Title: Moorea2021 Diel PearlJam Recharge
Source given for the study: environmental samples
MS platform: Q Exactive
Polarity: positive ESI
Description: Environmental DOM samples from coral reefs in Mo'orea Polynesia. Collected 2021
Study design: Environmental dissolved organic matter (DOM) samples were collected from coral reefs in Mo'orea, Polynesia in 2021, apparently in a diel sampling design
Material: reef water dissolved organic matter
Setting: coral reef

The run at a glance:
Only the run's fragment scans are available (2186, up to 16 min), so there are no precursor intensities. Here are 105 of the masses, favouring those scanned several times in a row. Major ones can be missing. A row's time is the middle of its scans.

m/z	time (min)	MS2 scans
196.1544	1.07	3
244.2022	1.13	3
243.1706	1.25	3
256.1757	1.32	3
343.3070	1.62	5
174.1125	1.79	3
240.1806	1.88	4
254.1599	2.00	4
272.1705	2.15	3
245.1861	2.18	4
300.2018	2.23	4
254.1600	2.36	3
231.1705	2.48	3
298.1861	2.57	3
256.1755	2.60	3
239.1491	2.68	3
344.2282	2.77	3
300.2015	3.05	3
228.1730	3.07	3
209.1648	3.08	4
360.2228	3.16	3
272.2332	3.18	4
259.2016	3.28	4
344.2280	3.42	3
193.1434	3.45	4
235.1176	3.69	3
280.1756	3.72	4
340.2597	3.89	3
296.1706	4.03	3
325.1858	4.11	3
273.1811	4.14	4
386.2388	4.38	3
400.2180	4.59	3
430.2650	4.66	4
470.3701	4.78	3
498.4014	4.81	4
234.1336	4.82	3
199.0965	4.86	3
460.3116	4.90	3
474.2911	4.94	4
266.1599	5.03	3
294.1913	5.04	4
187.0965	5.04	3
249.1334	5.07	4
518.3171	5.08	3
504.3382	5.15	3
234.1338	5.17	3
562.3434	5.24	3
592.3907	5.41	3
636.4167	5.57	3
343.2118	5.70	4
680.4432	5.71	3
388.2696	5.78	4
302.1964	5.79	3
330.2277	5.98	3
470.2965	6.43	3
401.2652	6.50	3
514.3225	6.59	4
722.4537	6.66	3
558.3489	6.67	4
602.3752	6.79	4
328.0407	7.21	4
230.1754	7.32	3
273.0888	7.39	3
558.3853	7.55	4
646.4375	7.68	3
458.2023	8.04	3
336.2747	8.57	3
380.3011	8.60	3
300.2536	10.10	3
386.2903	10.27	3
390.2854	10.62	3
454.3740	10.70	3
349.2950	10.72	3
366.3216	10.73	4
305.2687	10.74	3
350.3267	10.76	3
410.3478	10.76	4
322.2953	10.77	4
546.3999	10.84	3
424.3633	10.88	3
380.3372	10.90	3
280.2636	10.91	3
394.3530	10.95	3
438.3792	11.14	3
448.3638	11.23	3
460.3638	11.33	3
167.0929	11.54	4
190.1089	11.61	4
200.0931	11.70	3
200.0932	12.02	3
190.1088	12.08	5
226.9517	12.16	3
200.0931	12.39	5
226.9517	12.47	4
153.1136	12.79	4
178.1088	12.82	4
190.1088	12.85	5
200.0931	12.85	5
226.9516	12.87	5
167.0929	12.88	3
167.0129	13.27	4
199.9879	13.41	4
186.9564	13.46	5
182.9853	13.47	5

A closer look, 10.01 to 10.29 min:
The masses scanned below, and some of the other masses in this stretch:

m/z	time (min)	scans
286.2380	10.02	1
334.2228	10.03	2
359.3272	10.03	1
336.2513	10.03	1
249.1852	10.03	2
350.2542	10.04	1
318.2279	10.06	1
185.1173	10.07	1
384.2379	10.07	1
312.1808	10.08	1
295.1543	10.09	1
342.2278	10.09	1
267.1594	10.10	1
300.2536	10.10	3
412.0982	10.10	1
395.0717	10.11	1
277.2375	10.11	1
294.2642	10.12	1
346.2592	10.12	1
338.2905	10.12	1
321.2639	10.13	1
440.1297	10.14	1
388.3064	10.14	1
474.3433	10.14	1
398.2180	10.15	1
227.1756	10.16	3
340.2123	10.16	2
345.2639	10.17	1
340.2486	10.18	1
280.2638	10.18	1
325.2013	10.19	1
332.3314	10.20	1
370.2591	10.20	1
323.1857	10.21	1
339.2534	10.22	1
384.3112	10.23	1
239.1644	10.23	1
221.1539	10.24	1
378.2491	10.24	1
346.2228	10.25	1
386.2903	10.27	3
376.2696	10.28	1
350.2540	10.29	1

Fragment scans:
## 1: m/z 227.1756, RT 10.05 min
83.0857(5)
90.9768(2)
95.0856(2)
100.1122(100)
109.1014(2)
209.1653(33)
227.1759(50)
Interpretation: The ion is C12H23N2O2+.
Peaks:
  227.1759 precursor
  209.1653 C12H21N2O+
  100.1122 C6H14N+
  83.0857 C6H11+

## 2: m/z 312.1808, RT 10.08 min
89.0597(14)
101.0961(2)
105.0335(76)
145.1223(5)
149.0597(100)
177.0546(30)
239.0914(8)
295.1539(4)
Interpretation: The ion is C16H26NO5+.
Peaks:
  295.1539 C16H23O5+
  239.0914 C12H15O5+
  149.0597 C9H9O2+
  145.1223 C8H17O2+
  105.0335 C7H5O+
  89.0597 C4H9O2+

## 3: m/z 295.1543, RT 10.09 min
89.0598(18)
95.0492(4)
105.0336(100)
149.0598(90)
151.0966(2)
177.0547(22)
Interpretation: [M+H]+ of C16H22O5; a weak lead is 2-(2-butoxyethoxy)ethyl 2-oxo-2-phenylacetate, CCCCOCCOCCOC(=O)C(=O)c1ccccc1 or something close to it.
Candidates for C16H22O5 [M+H]+, with the chance of each:
  2-(2-butoxyethoxy)ethyl 2-oxo-2-phenylacetate, CCCCOCCOCCOC(=O)C(=O)c1ccccc1 (0.35)
  other (0.65)
Peaks:
  177.0547 C10H9O3+
  149.0598 C9H9O2+
  105.0336 C7H5O+
  89.0598 C4H9O2+

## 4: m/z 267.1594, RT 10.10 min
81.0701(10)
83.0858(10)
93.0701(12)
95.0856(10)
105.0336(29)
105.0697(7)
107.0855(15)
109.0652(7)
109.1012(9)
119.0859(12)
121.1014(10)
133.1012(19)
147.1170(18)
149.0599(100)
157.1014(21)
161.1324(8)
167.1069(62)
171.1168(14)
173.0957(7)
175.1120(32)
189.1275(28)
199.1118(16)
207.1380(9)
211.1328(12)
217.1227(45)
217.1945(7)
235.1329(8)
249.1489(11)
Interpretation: The ion is C15H23O4+.
Peaks:
  249.1489 C15H21O3+
  235.1329 C14H19O3+
  217.1227 C14H17O2+
  211.1328 C12H19O3+
  207.1380 C13H19O2+
  199.1118 C14H15O+
  189.1275 C13H17O+
  175.1120 C12H15O+
  173.0957 C12H13O+
  171.1168 C13H15+
  167.1069 C10H15O2+
  161.1324 C12H17+
  157.1014 C12H13+
  149.0599 C9H9O2+
  147.1170 C11H15+
  133.1012 C10H13+
  121.1014 C9H13+
  119.0859 C9H11+
  109.1012 C8H13+
  109.0652 C7H9O+
  107.0855 C8H11+
  105.0697 C8H9+
  105.0336 C7H5O+
  95.0856 C7H11+
  93.0701 C7H9+
  83.0858 C6H11+
  81.0701 C6H9+

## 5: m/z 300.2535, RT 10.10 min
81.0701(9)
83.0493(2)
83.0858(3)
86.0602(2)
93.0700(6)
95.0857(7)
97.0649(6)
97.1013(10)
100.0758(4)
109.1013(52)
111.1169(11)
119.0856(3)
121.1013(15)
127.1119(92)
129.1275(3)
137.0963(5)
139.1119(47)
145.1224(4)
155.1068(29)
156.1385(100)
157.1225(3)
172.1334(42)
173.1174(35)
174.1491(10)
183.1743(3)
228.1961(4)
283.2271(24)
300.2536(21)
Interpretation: The ion is C17H34NO3+.
Peaks:
  300.2536 precursor
  283.2271 C17H31O3+
  174.1491 C9H20NO2+
  173.1174 C9H17O3+
  172.1334 C9H18NO2+
  156.1385 C9H18NO+
  155.1068 C9H15O2+
  139.1119 C9H15O+
  137.0963 C9H13O+
  127.1119 C8H15O+
  121.1013 C9H13+
  111.1169 C8H15+
  109.1013 C8H13+
  97.1013 C7H13+
  97.0649 C6H9O+
  95.0857 C7H11+
  93.0700 C7H9+
  81.0701 C6H9+

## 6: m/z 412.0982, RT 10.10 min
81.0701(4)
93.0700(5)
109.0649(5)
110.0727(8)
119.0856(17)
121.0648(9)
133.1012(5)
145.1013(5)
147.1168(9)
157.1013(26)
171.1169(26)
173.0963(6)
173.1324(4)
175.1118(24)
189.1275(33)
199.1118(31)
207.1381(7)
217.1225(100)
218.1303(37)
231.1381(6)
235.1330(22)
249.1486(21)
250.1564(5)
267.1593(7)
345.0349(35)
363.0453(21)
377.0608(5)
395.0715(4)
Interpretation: Small ions: 171.1169 C13H15+, 157.1013 C12H13+, 147.1168 C11H15+, 145.1013 C11H13+, 133.1012 C10H13+, 121.0648 C8H9O+, 119.0856 C9H11+, 109.0649 C7H9O+. Candidate ion formulas, none certain: C19H23ClNO5S+ 0.30.

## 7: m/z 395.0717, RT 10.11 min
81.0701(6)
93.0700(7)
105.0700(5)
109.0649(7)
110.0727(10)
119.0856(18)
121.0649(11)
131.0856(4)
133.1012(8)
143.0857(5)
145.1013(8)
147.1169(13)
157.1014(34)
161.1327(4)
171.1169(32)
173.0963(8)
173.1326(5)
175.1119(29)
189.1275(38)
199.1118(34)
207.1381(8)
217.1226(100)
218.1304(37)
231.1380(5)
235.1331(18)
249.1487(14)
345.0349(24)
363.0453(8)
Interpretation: Small ions: 173.1326 C13H17+, 171.1169 C13H15+, 157.1014 C12H13+, 147.1169 C11H15+, 145.1013 C11H13+, 133.1012 C10H13+, 121.0649 C8H9O+, 119.0856 C9H11+, 109.0649 C7H9O+, 93.0700 C7H9+, 81.0701 C6H9+. Candidate ion formulas, none certain: C19H20ClO5S+ 0.09.

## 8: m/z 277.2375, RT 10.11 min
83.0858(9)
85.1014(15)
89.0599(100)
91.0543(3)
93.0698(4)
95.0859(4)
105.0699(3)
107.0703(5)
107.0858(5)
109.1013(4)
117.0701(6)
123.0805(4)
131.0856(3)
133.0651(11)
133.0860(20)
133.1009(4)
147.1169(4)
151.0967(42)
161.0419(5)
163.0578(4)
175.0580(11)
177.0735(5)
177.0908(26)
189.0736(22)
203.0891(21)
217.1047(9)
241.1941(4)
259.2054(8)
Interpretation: Ion C15H33O4+, likely [M+H]+ of C15H32O4; structure open. A better scan would help confirm this.
Candidates for C15H32O4 [M+H]+, with the chance of each:
  2-[2-(2-nonoxyethoxy)ethoxy]ethanol, CCCCCCCCCOCCOCCOCCO (0.15)
  other (0.85)
Peaks:
  151.0967 C6H15O4+
  107.0858 C8H11+
  107.0703 C4H11O3+
  95.0859 C7H11+
  85.1014 C6H13+
  83.0858 C6H11+

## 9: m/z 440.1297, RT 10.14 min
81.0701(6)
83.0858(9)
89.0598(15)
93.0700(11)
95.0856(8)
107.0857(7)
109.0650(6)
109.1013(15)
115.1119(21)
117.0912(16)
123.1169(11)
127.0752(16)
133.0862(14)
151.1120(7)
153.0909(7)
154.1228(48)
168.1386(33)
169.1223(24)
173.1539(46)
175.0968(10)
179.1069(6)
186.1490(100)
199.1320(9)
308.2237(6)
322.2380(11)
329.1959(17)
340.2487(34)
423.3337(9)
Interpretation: Candidate ion formulas, none certain: C18H22N3O10+ 0.59. The first would be C18H21N3O10 as [M+H]+. Assuming C18H22N3O10+: peaks explained: 179.1069 C11H15O2+, 175.0968 C8H15O4+, 169.1223 C10H17O2+, 168.1386 C10H18NO+, 154.1228 C9H16NO+, 153.0909 C9H13O2+, 151.1120 C10H15O+, 133.0862 C6H13O3+, 127.0752 C7H11O2+, 123.1169 C9H15+, 117.0912 C6H13O2+, 115.1119 C7H15O+, 109.1013 C8H13+, 109.0650 C7H9O+, 107.0857 C8H11+, 95.0856 C7H11+, 93.0700 C7H9+, 89.0598 C4H9O2+, 83.0858 C6H11+, 81.0701 C6H9+.

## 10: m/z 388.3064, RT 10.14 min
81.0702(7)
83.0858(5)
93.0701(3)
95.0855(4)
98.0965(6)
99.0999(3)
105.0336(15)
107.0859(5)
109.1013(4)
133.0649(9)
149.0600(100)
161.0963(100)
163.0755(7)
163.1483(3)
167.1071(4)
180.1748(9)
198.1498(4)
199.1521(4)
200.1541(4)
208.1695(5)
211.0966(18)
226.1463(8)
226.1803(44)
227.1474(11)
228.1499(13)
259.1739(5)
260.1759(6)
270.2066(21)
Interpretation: Ion formula probably C21H42NO5+. This spectrum alone may not be enough to confirm it.
Peaks:
  270.2066 C15H28NO3+
  226.1803 C13H24NO2+
  211.0966 C11H15O4+
  208.1695 C13H22NO+
  198.1498 C11H20NO2+
  180.1748 C12H22N+
  167.1071 C10H15O2+
  163.0755 C10H11O2+
  161.0963 C11H13O+
  149.0600 C9H9O2+
  133.0649 C9H9O+
  107.0859 C8H11+
  105.0336 C7H5O+
  98.0965 C6H12N+
  95.0855 C7H11+
  83.0858 C6H11+
  81.0702 C6H9+

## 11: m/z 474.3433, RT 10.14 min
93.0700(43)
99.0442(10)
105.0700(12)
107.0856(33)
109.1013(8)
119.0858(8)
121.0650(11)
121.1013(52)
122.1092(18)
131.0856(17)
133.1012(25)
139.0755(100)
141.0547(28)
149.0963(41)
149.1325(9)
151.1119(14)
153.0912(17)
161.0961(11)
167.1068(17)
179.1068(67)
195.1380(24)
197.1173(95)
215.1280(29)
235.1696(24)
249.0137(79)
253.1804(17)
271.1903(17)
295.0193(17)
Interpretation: Small ions: 151.1119 C10H15O+, 149.1325 C11H17+, 149.0963 C10H13O+, 141.0547 C7H9O3+, 133.1012 C10H13+, 131.0856 C10H11+, 121.1013 C9H13+, 121.0650 C8H9O+, 119.0858 C9H11+, 109.1013 C8H13+, 107.0856 C8H11+, 105.0700 C8H9+, 99.0442 C5H7O2+, 93.0700 C7H9+.

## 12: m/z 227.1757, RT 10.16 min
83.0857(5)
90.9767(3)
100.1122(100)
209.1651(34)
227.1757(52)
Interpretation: The ion is C12H23N2O2+.
Peaks:
  227.1757 precursor
  209.1651 C12H21N2O+
  100.1122 C6H14N+
  83.0857 C6H11+

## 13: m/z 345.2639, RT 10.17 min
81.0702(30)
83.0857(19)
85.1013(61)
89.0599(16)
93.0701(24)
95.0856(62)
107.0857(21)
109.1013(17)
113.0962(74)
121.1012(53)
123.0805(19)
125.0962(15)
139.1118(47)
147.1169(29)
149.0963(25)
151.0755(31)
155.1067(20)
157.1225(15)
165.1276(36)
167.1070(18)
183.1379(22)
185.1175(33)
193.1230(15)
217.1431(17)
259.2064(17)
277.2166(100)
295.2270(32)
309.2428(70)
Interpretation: Tentatively the lipid FA 18:1;O3 methyl ester (C19H36O5, [M+H]+).
Peaks:
  309.2428 C19H33O3+
  295.2270 C18H31O3+
  277.2166 C18H29O2+
  259.2064 C18H27O+
  217.1431 C11H21O4+
  185.1175 C10H17O3+
  183.1379 C11H19O2+
  167.1070 C10H15O2+
  165.1276 C11H17O+
  157.1225 C9H17O2+
  155.1067 C9H15O2+
  151.0755 C9H11O2+
  149.0963 C10H13O+
  147.1169 C11H15+
  139.1118 C9H15O+
  125.0962 C8H13O+
  123.0805 C8H11O+
  121.1012 C9H13+
  113.0962 C7H13O+
  109.1013 C8H13+
  107.0857 C8H11+
  95.0856 C7H11+
  93.0701 C7H9+
  85.1013 C6H13+
  83.0857 C6H11+
  81.0702 C6H9+

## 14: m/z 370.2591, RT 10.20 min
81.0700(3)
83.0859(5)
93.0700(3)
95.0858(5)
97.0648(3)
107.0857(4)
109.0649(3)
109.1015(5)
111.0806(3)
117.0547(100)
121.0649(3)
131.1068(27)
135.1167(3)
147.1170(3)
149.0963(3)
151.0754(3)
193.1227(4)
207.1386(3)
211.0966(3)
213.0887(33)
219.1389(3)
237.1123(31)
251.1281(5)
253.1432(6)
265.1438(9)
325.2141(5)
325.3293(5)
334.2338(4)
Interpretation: Ion formula probably C20H36NO5+. A better scan would help confirm this.
Peaks:
  253.1432 C14H21O4+
  131.1068 C7H15O2+
  117.0547 C5H9O3+
  109.1015 C8H13+
  107.0857 C8H11+
  95.0858 C7H11+
  83.0859 C6H11+

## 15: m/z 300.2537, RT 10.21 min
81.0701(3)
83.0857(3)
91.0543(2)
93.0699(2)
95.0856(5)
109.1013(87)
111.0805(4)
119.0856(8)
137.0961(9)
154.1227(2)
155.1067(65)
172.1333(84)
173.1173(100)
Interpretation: The ion is C17H34NO3+.
Peaks:
  173.1173 C9H17O3+
  172.1333 C9H18NO2+
  155.1067 C9H15O2+
  137.0961 C9H13O+
  119.0856 C9H11+
  109.1013 C8H13+
  95.0856 C7H11+

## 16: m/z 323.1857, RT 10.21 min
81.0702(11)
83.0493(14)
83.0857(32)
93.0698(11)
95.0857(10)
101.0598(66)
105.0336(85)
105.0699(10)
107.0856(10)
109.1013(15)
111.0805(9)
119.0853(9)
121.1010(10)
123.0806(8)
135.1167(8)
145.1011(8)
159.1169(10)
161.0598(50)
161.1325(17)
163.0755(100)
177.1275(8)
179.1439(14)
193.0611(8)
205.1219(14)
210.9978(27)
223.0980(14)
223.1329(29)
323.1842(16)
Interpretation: Ion C18H27O5+, likely [M+H]+ of C18H26O5; structure open.
Peaks:
  323.1842 precursor
  223.1329 C13H19O3+
  205.1219 C13H17O2+
  179.1439 C12H19O+
  177.1275 C12H17O+
  163.0755 C10H11O2+
  161.1325 C12H17+
  161.0598 C10H9O2+
  159.1169 C12H15+
  145.1011 C11H13+
  135.1167 C10H15+
  123.0806 C8H11O+
  121.1010 C9H13+
  119.0853 C9H11+
  111.0805 C7H11O+
  109.1013 C8H13+
  107.0856 C8H11+
  105.0699 C8H9+
  105.0336 C7H5O+
  101.0598 C5H9O2+
  95.0857 C7H11+
  93.0698 C7H9+
  83.0857 C6H11+
  83.0493 C5H7O+
  81.0702 C6H9+

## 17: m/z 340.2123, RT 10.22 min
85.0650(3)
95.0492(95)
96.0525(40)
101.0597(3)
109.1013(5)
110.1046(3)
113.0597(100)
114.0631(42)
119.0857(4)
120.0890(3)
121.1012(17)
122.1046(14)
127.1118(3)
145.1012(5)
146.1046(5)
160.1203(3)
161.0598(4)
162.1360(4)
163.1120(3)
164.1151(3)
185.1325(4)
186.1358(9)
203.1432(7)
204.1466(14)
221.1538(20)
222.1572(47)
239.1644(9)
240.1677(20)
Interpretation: Appears at about the same time as scan 16, and together they fit one molecule, C18H26O5, as [M+H]+ there and [M+NH4]+ here. That would make the ion C18H30NO5+.
Peaks:
  239.1644 C14H23O3+
  221.1538 C14H21O2+
  203.1432 C14H19O+
  145.1012 C11H13+
  121.1012 C9H13+
  113.0597 C6H9O2+
  109.1013 C8H13+
  95.0492 C6H7O+

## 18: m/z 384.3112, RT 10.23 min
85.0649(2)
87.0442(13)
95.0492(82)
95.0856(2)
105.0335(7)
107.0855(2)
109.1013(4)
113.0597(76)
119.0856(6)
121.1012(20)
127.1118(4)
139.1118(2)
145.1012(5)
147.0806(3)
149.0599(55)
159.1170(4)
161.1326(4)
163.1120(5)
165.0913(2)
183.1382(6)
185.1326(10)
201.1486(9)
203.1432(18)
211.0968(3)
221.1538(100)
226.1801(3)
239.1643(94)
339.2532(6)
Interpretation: Ion formula probably C22H42NO4+. This spectrum alone may not be enough to confirm it.
Peaks:
  339.2532 C20H35O4+
  239.1643 C14H23O3+
  203.1432 C14H19O+
  201.1486 C11H21O3+
  185.1326 C14H17+
  183.1382 C11H19O2+
  163.1120 C11H15O+
  161.1326 C12H17+
  159.1170 C12H15+
  149.0599 C9H9O2+
  145.1012 C11H13+
  121.1012 C9H13+
  119.0856 C9H11+
  113.0597 C6H9O2+
  109.1013 C8H13+
  105.0335 C7H5O+
  95.0492 C6H7O+
  87.0442 C4H7O2+

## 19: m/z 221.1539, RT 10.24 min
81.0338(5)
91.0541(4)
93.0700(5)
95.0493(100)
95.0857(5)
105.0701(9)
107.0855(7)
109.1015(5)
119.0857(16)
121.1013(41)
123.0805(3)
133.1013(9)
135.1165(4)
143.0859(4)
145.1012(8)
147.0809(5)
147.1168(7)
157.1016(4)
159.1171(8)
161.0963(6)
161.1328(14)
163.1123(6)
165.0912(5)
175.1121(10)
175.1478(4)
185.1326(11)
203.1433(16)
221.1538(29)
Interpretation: The ion is C14H21O2+.
Peaks:
  221.1538 precursor
  203.1433 C14H19O+
  185.1326 C14H17+
  175.1478 C13H19+
  175.1121 C12H15O+
  165.0912 C10H13O2+
  163.1123 C11H15O+
  161.1328 C12H17+
  161.0963 C11H13O+
  159.1171 C12H15+
  147.1168 C11H15+
  147.0809 C10H11O+
  145.1012 C11H13+
  143.0859 C11H11+
  133.1013 C10H13+
  121.1013 C9H13+
  119.0857 C9H11+
  109.1015 C8H13+
  107.0855 C8H11+
  105.0701 C8H9+
  95.0857 C7H11+
  95.0493 C6H7O+
  93.0700 C7H9+
  81.0338 C5H5O+

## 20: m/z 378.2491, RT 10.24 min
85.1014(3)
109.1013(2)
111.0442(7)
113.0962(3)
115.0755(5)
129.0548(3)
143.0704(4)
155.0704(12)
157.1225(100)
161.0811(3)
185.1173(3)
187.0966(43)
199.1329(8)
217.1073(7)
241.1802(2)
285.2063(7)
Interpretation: Ion C18H36NO7+, likely [M+NH4]+ of C18H32O7; structure open. Likely class: Fatty Acyls.
Peaks:
  285.2063 C16H29O4+
  217.1073 C10H17O5+
  199.1329 C11H19O3+
  187.0966 C9H15O4+
  157.1225 C9H17O2+
  155.0704 C8H11O3+
  115.0755 C6H11O2+
  111.0442 C6H7O2+

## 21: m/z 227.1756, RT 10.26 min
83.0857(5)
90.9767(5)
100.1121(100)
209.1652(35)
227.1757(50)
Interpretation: The ion is C12H23N2O2+.
Peaks:
  227.1757 precursor
  209.1652 C12H21N2O+
  100.1121 C6H14N+
  83.0857 C6H11+

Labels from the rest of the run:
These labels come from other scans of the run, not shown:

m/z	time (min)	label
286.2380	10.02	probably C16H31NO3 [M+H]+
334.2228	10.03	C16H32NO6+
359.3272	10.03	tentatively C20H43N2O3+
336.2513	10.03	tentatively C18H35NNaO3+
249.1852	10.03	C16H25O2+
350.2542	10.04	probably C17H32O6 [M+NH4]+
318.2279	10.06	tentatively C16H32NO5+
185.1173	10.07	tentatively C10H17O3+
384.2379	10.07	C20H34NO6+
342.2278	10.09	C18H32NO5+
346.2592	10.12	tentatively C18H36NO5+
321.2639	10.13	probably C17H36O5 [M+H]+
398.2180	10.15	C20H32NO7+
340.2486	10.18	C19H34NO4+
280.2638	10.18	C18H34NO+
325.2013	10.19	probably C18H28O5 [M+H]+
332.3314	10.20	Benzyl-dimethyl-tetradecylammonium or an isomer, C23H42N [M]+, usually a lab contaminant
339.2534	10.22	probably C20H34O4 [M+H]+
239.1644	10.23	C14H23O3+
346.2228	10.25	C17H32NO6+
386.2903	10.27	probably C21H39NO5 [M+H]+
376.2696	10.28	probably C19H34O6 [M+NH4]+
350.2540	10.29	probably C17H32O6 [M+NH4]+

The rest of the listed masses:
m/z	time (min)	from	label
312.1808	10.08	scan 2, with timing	probably [M+NH4]+ of the molecule that gives 295.1543 (C16H22O5)
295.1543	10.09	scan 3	tentatively 2-(2-butoxyethoxy)ethyl 2-oxo-2-phenylacetate or an isomer, C16H22O5 [M+H]+
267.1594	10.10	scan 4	C15H23O4+
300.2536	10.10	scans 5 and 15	C17H34NO3+
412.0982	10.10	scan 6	unlabelled
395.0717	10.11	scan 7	unlabelled
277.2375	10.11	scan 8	probably C15H32O4 [M+H]+
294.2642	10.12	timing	probably [M+NH4]+ of the molecule that gives 277.2375 (C15H32O4)
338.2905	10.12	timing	probably [M+NH4]+ of the molecule that gives 321.2639 (C17H36O5)
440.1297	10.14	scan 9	unlabelled
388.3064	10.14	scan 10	tentatively C21H42NO5+
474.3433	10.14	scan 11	unlabelled
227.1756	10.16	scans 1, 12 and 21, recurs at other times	C12H23N2O2+ (perhaps background, or a peak's tail)
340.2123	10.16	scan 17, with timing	probably [M+NH4]+ of the molecule that gives 323.1857 (C18H26O5)
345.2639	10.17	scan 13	tentatively FA 18:1;O3 methyl ester, C19H36O5 [M+H]+
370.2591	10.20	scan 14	tentatively C20H36NO5+
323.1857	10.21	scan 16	probably C18H26O5 [M+H]+
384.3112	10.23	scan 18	tentatively C22H42NO4+
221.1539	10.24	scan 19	C14H21O2+
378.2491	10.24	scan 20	probably C18H32O7 [M+NH4]+

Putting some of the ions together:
- At 10.09 min, 2 masses probably come from one molecule, tentatively 2-(2-butoxyethoxy)ethyl 2-oxo-2-phenylacetate or an isomer (C16H22O5): 295.1543 [M+H]+ and 312.1808 [M+NH4]+.
- At 10.11 min, 2 masses probably come from one molecule, C15H32O4: 277.2375 [M+H]+ and 294.2642 [M+NH4]+.
- At 10.13 min, 2 masses probably come from one molecule, C17H36O5: 321.2639 [M+H]+ and 338.2905 [M+NH4]+.
- At 10.21 min, 2 masses probably come from one molecule, C18H26O5: 323.1857 [M+H]+ and 340.2123 [M+NH4]+.